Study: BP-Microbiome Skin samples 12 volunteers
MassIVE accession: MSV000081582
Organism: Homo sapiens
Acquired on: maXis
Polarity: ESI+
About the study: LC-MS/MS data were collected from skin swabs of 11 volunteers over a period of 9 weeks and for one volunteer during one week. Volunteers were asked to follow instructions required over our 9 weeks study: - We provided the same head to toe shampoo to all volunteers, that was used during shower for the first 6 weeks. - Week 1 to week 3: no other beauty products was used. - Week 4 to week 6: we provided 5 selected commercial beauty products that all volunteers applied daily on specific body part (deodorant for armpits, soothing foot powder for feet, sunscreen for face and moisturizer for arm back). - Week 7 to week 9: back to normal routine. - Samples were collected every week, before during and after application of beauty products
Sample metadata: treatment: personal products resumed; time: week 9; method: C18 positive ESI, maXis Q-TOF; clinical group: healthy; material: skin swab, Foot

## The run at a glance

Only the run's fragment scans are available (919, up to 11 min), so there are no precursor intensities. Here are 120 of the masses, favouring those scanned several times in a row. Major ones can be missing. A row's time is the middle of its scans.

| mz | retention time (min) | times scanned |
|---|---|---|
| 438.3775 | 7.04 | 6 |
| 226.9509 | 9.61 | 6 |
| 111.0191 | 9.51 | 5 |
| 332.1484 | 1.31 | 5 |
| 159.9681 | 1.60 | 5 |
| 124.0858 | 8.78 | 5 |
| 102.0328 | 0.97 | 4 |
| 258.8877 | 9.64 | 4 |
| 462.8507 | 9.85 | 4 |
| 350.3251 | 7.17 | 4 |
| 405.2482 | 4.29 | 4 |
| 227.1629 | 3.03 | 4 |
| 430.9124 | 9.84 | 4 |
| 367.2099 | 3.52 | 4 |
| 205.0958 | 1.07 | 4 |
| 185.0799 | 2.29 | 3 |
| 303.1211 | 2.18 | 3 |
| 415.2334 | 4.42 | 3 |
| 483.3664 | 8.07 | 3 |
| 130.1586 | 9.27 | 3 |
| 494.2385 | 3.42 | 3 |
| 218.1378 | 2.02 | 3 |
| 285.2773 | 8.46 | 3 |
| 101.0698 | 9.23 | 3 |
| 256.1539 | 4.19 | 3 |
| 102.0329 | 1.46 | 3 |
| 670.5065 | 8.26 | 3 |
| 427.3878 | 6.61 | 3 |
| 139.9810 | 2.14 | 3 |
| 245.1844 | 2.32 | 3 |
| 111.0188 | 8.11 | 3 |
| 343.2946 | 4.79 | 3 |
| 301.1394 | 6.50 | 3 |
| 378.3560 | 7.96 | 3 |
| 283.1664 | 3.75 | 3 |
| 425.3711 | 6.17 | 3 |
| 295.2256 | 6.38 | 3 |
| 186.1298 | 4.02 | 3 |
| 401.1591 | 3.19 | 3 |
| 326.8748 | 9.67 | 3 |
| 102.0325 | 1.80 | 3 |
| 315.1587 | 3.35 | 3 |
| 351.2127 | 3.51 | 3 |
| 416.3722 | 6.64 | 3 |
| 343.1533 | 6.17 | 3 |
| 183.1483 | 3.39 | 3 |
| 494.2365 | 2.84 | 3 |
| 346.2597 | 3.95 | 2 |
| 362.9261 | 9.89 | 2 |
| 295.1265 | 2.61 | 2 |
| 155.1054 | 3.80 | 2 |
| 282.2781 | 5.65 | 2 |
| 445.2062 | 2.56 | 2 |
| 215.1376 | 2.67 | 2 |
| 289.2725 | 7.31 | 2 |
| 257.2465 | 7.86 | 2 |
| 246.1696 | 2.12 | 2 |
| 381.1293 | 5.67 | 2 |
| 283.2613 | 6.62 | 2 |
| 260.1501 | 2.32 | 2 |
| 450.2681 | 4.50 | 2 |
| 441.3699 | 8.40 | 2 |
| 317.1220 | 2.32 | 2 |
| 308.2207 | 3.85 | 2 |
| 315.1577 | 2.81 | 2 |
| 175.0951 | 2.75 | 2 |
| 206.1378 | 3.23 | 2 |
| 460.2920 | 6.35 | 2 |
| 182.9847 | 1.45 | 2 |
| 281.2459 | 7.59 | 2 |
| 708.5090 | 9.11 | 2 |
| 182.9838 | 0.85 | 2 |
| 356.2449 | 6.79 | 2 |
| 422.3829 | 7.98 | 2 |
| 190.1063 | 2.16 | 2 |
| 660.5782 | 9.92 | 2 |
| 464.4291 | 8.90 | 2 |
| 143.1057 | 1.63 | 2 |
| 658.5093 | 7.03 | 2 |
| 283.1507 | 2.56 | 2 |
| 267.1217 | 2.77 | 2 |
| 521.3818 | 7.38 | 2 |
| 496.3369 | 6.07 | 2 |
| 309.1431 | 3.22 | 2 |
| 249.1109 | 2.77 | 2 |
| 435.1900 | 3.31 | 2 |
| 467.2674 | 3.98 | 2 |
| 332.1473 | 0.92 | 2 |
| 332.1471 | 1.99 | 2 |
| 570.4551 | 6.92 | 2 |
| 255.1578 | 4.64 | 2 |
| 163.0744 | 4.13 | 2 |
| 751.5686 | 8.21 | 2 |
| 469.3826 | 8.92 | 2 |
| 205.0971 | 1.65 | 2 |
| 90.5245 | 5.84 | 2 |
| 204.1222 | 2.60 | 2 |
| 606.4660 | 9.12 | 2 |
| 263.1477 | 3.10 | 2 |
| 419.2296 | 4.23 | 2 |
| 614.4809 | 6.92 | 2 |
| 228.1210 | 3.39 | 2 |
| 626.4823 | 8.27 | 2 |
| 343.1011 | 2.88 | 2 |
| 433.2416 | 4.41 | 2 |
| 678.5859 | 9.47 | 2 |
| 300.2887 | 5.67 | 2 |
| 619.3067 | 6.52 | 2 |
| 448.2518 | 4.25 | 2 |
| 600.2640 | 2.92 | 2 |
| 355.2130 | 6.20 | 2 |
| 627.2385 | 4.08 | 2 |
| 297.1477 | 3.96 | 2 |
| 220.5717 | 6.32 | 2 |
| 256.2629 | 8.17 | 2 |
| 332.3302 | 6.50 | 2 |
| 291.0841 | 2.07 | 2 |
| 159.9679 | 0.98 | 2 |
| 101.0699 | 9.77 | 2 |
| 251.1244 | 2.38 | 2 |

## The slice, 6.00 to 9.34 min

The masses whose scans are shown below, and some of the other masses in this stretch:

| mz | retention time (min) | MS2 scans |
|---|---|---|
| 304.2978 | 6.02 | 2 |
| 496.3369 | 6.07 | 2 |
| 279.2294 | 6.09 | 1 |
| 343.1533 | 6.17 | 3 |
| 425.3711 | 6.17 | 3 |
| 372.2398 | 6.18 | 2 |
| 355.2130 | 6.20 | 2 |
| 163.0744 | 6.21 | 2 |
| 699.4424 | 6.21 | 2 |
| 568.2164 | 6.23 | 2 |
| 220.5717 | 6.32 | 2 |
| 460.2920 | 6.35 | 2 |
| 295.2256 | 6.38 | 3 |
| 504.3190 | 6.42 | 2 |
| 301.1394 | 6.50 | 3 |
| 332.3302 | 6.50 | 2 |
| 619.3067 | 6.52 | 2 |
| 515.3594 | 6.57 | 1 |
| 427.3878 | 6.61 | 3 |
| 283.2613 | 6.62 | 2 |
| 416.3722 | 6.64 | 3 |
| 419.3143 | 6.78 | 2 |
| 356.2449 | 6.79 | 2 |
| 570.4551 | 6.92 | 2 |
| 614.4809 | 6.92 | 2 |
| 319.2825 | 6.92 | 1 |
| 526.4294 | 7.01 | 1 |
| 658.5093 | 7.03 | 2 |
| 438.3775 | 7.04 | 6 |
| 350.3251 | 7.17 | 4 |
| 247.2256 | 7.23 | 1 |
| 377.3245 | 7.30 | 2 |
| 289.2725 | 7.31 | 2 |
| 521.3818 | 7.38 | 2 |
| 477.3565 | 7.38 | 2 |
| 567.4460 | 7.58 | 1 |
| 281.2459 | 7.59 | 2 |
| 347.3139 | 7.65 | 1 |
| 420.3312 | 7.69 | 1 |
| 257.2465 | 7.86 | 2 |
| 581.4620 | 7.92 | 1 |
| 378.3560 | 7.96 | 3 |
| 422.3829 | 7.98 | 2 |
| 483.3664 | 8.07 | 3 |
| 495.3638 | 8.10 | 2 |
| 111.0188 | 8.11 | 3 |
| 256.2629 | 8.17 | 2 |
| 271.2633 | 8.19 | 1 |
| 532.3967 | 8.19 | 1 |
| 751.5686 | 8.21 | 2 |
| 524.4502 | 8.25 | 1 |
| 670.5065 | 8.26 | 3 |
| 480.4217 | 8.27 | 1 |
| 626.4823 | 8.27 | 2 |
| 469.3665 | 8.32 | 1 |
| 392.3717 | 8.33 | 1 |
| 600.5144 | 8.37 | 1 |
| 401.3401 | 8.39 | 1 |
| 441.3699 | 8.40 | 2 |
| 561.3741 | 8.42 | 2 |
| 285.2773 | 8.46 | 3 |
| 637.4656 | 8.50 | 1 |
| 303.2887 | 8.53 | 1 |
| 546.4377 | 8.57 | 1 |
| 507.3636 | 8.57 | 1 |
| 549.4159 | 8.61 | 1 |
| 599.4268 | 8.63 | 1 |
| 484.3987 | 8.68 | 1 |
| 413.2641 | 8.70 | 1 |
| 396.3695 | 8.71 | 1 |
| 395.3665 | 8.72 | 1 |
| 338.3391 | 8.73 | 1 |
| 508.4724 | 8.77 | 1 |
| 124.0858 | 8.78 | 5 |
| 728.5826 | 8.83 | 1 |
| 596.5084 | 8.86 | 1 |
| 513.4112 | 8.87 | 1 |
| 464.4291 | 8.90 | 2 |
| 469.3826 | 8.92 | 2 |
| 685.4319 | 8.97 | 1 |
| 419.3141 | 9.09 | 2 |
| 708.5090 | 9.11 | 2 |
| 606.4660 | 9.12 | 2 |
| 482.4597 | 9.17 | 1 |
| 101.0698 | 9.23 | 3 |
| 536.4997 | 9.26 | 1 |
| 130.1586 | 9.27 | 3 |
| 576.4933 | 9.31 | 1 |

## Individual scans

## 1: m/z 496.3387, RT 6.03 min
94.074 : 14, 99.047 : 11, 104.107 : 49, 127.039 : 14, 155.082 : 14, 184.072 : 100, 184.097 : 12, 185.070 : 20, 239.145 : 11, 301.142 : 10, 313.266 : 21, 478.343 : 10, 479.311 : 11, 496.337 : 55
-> Lipid: LPC 16:0 (C24H50NO7P, [M+H]+). The spectrum gives chain length, not branching or attachment site.
Peak assignments: 496.337 precursor | 479.311 C24H48O7P+ loss of NH3 | 301.142 C11H26O7P+ | 239.145 C17H19O+ | 184.097 C9H14NO3+ | 184.072 C5H15NO4P+ | 155.082 C5H16O3P+ | 127.039 C6H7O3+ | 104.107 C5H14NO+

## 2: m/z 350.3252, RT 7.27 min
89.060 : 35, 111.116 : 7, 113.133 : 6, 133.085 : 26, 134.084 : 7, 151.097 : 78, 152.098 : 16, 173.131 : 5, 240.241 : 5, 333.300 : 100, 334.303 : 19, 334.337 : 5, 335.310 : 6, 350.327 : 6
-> Likely formula C19H40O4 ([M+NH4]+, ion C19H44NO4+). Estimated probability 0.93. Class: Organooxygen compounds.
Possible structures for C19H40O4 [M+NH4]+ (probability): 2-[2-(2-tridecoxyethoxy)ethoxy]ethanol, CCCCCCCCCCCCCOCCOCCOCCO: 50% | not listed: 50%
Peak assignments: 350.327 precursor | 333.300 C19H41O4+ loss of NH3 | 151.097 C6H15O4+ | 113.133 C8H17+ | 111.116 C8H15+

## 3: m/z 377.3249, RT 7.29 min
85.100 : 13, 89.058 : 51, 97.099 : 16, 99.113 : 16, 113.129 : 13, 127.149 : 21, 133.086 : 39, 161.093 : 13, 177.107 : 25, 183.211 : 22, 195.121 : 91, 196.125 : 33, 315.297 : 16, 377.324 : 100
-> Likely formula C21H44O5 ([M+H]+, ion C21H45O5+). Estimated probability 0.90. Class: Organooxygen compounds.
Possible structures for C21H44O5 [M+H]+ (probability): 2-[2-[2-(2-tridecoxyethoxy)ethoxy]ethoxy]ethanol, CCCCCCCCCCCCCOCCOCCOCCOCCO: 43% | 2-[2-[2-[2-(11-methyldodecoxy)ethoxy]ethoxy]ethoxy]ethanol, CC(C)CCCCCCCCCCOCCOCCOCCOCCO: 5% | not listed: 52%
Peak assignments: 377.324 precursor | 195.121 C8H19O5+ | 183.211 C13H27+ | 127.149 C9H19+ | 85.100 C6H13+

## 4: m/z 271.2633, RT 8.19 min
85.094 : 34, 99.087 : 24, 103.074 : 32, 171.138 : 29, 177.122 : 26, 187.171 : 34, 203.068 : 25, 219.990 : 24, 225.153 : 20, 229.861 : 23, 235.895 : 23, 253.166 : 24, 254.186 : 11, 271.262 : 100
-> Tentative composition C17H35O2+. This scan alone may not settle the call.

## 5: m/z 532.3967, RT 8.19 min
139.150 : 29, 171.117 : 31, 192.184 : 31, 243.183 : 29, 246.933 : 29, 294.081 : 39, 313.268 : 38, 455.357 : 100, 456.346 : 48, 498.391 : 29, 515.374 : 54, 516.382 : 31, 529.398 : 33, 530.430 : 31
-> Tentative composition C32H54NO5+. This scan alone may not settle the call.

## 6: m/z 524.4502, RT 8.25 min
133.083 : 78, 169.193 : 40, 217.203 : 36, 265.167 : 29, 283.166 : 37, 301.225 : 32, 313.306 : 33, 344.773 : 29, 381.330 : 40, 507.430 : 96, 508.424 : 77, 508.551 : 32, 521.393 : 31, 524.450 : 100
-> Composition C28H62NO7+; not identified further. This scan alone may not settle the call. Much of the strong signal is not assigned to this ion.

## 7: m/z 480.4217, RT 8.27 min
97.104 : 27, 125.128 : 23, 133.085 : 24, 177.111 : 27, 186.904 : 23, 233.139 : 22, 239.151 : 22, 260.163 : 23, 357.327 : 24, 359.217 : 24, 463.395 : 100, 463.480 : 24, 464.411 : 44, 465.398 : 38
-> Composition C26H58NO6+; not identified further. This scan alone may not settle the call.

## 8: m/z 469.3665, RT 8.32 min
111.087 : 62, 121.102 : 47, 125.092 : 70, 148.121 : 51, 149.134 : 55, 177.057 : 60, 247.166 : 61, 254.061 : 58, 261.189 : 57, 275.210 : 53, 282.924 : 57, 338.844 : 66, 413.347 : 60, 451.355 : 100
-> Tentative composition C31H49O3+. Much of the strong signal is not assigned to this ion.

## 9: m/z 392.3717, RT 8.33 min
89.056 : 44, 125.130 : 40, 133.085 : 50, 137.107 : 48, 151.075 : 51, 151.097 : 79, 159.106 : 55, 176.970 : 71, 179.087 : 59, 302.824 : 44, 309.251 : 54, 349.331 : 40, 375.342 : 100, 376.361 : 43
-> Tentative composition C22H50NO4+. This scan alone may not settle the call.

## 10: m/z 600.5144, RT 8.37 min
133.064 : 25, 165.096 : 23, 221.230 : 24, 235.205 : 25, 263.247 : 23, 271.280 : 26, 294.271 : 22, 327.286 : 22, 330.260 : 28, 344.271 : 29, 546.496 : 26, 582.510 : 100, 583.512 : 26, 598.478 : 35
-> Tentative composition C35H70NO6+. This scan alone may not settle the call. Much of the strong signal is not assigned to this ion.

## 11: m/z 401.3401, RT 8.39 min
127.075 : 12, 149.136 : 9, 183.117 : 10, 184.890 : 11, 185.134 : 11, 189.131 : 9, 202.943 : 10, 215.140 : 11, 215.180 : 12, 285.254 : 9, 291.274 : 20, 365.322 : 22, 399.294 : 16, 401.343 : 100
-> Tentative composition C27H45O2+.

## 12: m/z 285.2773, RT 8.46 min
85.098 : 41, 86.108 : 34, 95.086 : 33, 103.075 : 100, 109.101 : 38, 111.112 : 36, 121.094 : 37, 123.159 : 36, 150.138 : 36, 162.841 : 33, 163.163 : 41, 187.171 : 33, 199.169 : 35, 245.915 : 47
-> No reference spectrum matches. No confident formula.

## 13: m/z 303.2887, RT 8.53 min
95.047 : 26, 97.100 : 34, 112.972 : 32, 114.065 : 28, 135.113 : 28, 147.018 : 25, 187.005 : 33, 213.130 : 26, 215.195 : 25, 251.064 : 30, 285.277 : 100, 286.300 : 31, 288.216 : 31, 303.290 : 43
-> Tentative composition C18H39O3+. Another ion of the same compound would help confirm this. Much of the strong signal is not assigned to this ion.

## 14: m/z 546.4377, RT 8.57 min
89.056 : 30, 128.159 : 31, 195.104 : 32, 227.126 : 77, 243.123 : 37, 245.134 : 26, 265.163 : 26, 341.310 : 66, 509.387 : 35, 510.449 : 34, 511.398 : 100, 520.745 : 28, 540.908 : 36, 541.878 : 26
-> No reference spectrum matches. No confident formula. Losses from the precursor: H2O + NH3 to 511.398.

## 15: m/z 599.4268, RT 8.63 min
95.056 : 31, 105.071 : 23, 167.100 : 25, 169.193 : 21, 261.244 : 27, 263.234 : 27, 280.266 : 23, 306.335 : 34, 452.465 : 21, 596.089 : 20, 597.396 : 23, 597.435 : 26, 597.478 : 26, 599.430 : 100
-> Tentative composition C35H60NaO6+. Another ion of the same compound would help confirm this. Much of the strong signal is not assigned to this ion.

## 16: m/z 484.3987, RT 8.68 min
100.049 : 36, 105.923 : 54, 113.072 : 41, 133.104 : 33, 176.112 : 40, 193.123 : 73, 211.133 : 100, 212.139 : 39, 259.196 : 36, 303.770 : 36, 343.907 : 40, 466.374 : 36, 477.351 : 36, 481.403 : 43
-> Tentative composition C28H54NO5+. Much of the strong signal is not assigned to this ion.

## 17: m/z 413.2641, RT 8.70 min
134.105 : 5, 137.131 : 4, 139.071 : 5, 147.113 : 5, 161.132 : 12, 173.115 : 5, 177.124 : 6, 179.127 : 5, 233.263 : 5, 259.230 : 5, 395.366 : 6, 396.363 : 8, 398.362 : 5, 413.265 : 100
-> Composition C24H38NaO4+; not identified further. This scan alone may not settle the call.

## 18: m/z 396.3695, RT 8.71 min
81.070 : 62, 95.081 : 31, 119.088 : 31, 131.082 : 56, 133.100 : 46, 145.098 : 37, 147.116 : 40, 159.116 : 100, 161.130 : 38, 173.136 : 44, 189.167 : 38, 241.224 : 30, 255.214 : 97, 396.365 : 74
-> Tentative composition C29H47+. The selected precursor is its M+1 isotope peak.

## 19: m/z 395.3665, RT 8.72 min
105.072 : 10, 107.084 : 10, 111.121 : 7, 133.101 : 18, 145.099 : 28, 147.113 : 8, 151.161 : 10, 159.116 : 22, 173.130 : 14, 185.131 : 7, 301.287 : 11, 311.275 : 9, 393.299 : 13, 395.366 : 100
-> Tentative composition C29H47+.

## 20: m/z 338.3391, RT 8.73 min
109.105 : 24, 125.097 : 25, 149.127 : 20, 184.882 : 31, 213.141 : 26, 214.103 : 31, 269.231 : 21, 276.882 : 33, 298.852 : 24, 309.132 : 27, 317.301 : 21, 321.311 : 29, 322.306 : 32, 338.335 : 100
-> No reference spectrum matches. No confident formula. Losses from the precursor: NH3 to 321.311. Low-mass fragments fit 125.097 C8H13O+.

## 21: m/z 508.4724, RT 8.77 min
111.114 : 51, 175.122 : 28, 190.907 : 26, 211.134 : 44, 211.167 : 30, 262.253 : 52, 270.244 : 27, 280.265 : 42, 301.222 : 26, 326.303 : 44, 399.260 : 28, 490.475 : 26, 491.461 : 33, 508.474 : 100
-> Tentative composition C32H62NO3+. This scan alone may not settle the call. Much of the strong signal is not assigned to this ion.

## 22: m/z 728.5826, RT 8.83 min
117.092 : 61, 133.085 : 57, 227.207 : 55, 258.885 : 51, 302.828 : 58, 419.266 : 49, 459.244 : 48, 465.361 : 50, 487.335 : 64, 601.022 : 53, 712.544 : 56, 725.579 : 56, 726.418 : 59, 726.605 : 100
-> Tentative composition C38H82NO11+. This scan alone may not settle the call. Much of the strong signal is not assigned to this ion.

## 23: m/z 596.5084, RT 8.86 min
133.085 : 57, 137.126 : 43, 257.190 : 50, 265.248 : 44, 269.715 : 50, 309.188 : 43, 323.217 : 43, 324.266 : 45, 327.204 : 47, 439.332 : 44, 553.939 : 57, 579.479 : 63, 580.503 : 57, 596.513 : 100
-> Composition C32H70NO8+; not identified further. This scan alone may not settle the call. Much of the strong signal is not assigned to this ion.

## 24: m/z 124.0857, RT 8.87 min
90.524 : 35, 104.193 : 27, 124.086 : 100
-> Tentative composition C6H10N3+. This scan alone may not settle the call.

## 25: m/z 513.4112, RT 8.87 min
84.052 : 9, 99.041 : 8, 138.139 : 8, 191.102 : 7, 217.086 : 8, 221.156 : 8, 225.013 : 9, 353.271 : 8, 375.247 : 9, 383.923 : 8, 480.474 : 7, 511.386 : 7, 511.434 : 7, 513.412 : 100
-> Composition C28H58NaO6+; not identified further. Another ion of the same compound would help confirm this.

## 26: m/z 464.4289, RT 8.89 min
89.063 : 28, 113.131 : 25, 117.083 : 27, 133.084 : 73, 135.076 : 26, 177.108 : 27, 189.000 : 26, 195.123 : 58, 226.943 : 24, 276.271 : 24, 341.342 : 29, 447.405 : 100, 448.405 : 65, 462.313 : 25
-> Tentative composition C26H58NO5+. Much of the strong signal is not assigned to this ion.

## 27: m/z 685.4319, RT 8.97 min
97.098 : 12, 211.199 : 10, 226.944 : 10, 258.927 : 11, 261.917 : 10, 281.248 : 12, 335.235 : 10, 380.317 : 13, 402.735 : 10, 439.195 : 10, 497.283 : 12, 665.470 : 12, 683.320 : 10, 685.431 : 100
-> Tentative composition C42H63NaO4P+. Another ion of the same compound would help confirm this.

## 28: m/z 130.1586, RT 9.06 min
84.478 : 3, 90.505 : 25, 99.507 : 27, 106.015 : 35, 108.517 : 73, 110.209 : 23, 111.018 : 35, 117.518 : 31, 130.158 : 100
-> Tentative composition C8H20N+. This scan alone may not settle the call. Much of the strong signal is not assigned to this ion.

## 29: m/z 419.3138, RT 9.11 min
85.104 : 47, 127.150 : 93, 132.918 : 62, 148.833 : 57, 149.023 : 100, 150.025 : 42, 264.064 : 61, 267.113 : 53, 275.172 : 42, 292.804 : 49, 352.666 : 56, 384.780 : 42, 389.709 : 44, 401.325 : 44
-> Tentative composition C26H43O4+. This scan alone may not settle the call. Much of the strong signal is not assigned to this ion.

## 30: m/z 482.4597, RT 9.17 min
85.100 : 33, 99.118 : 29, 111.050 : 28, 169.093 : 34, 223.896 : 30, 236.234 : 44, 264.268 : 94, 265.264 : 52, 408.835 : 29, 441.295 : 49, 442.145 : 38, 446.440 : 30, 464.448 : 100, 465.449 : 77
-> [M+H]+ of Cer 18:1;O2/12:0, C30H59NO3 (rule-based lipid annotation).
Peak assignments: 464.448 C30H58NO2+ loss of H2O | 264.268 C18H34N+ | 99.118 C7H15+ | 85.100 C6H13+

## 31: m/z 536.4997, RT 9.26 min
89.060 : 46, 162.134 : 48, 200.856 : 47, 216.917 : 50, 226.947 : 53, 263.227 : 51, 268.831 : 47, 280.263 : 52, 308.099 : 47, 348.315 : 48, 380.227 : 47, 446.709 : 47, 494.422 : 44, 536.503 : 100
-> Tentative composition C34H66NO3+. This scan alone may not settle the call. Much of the strong signal is not assigned to this ion.

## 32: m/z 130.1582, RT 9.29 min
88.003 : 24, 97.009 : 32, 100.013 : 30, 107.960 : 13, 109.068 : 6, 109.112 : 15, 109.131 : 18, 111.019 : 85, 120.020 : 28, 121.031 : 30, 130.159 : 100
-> Tentative composition C8H20N+. This scan alone may not settle the call. Much of the strong signal is not assigned to this ion.

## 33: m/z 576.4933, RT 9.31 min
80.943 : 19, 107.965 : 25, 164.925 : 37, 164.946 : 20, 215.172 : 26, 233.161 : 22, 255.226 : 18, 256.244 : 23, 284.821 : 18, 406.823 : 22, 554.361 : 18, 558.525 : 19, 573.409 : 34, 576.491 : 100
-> Tentative composition C34H67NNaO4+. Another ion of the same compound would help confirm this. Much of the strong signal is not assigned to this ion.

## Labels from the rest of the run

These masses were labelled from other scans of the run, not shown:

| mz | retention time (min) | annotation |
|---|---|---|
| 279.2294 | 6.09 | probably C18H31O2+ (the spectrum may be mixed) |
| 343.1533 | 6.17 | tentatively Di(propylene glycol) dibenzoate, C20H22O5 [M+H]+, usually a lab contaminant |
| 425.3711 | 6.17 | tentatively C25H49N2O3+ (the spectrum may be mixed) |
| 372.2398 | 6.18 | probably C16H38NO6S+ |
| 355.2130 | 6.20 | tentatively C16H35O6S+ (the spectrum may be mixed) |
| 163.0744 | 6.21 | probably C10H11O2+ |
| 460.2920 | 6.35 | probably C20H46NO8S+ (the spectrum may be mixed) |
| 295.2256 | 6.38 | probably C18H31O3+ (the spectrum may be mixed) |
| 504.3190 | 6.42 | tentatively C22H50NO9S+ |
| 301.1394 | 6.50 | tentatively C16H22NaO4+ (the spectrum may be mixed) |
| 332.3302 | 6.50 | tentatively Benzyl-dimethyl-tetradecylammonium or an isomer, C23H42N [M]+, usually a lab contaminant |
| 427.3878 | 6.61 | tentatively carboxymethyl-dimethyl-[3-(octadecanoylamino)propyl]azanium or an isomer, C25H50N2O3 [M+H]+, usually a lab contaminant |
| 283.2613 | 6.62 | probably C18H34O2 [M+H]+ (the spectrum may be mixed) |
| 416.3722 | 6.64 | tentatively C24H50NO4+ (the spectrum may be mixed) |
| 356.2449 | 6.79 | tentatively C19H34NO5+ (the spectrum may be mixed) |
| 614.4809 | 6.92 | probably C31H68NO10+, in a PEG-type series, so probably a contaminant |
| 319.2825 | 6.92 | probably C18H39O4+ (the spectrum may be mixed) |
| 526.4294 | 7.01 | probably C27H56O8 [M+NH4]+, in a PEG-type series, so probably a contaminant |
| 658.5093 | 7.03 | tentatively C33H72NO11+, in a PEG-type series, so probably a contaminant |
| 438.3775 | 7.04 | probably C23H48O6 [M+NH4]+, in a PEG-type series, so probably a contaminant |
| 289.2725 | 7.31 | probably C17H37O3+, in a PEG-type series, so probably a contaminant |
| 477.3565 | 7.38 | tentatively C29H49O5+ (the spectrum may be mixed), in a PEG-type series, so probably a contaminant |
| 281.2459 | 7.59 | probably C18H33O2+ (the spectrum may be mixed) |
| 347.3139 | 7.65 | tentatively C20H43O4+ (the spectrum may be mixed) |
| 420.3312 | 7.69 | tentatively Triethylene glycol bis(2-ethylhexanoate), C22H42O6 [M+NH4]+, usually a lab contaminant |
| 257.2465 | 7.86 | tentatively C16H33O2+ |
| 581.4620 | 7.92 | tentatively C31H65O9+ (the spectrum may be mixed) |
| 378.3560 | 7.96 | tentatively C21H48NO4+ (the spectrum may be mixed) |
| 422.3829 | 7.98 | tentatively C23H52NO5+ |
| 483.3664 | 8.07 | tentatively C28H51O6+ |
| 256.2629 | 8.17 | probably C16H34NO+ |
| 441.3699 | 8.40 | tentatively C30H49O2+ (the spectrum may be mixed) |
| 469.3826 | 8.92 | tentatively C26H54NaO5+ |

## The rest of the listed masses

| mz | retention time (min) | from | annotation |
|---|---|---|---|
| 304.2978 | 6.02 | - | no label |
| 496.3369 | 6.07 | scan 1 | LPC 16:0, C24H50NO7P [M+H]+ |
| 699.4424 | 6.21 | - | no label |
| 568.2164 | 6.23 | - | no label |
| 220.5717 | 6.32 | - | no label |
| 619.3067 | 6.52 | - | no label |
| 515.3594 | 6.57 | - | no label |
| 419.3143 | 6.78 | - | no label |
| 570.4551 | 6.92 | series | probably a PEG-type polymer or detergent, in a series 44.026 Da apart in neutral mass |
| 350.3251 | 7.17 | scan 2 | probably C19H40O4 [M+NH4]+, in a PEG-type series, so probably a contaminant |
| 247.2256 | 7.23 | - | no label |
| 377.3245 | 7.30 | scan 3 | probably C21H44O5 [M+H]+, in a PEG-type series, so probably a contaminant |
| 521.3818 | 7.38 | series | probably a PEG-type polymer or detergent, in a series 44.026 Da apart in neutral mass |
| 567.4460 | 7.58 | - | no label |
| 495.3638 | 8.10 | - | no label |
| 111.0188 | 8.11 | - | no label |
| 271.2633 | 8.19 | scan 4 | tentatively C17H35O2+ |
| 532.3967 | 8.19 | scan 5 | tentatively C32H54NO5+ |
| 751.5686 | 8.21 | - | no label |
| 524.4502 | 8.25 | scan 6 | probably C28H62NO7+ (the spectrum may be mixed) |
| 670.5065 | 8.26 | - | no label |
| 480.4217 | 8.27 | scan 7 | probably C26H58NO6+ |
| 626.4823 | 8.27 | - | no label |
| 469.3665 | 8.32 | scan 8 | tentatively C31H49O3+ (the spectrum may be mixed) |
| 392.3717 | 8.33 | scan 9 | tentatively C22H50NO4+ |
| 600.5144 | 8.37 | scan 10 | tentatively C35H70NO6+ (the spectrum may be mixed) |
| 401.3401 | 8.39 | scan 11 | tentatively C27H45O2+ |
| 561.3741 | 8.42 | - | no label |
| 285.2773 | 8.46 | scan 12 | no label |
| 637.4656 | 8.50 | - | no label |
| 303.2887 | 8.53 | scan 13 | tentatively C18H39O3+ (the spectrum may be mixed) |
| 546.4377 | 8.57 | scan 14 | no label |
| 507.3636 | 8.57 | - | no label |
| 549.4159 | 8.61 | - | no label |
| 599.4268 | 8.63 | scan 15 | tentatively C35H60NaO6+ (the spectrum may be mixed) |
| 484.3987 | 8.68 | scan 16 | tentatively C28H54NO5+ (the spectrum may be mixed) |
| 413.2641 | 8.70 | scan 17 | probably C24H38NaO4+ |
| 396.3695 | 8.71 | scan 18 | perhaps an isotope peak of C29H47+ |
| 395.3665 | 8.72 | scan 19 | tentatively C29H47+ |
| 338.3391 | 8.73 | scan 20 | no label |
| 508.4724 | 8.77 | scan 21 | tentatively C32H62NO3+ (the spectrum may be mixed) |
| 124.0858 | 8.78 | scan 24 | tentatively C6H10N3+ |
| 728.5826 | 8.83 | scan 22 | tentatively C38H82NO11+ (the spectrum may be mixed) |
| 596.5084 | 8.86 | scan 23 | probably C32H70NO8+ (the spectrum may be mixed) |
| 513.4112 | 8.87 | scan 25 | probably C28H58NaO6+ |
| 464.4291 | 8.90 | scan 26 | tentatively C26H58NO5+ (the spectrum may be mixed) |
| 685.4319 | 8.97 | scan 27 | tentatively C42H63NaO4P+ |
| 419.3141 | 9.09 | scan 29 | tentatively C26H43O4+ (the spectrum may be mixed) |
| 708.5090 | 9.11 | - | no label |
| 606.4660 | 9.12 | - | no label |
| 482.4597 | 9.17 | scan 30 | Cer 18:1;O2/12:0, C30H59NO3 [M+H]+ |
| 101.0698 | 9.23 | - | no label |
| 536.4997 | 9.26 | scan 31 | tentatively C34H66NO3+ (the spectrum may be mixed) |
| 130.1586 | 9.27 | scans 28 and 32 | tentatively C8H20N+ (the spectrum may be mixed) |
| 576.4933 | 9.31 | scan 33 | tentatively C34H67NNaO4+ (the spectrum may be mixed) |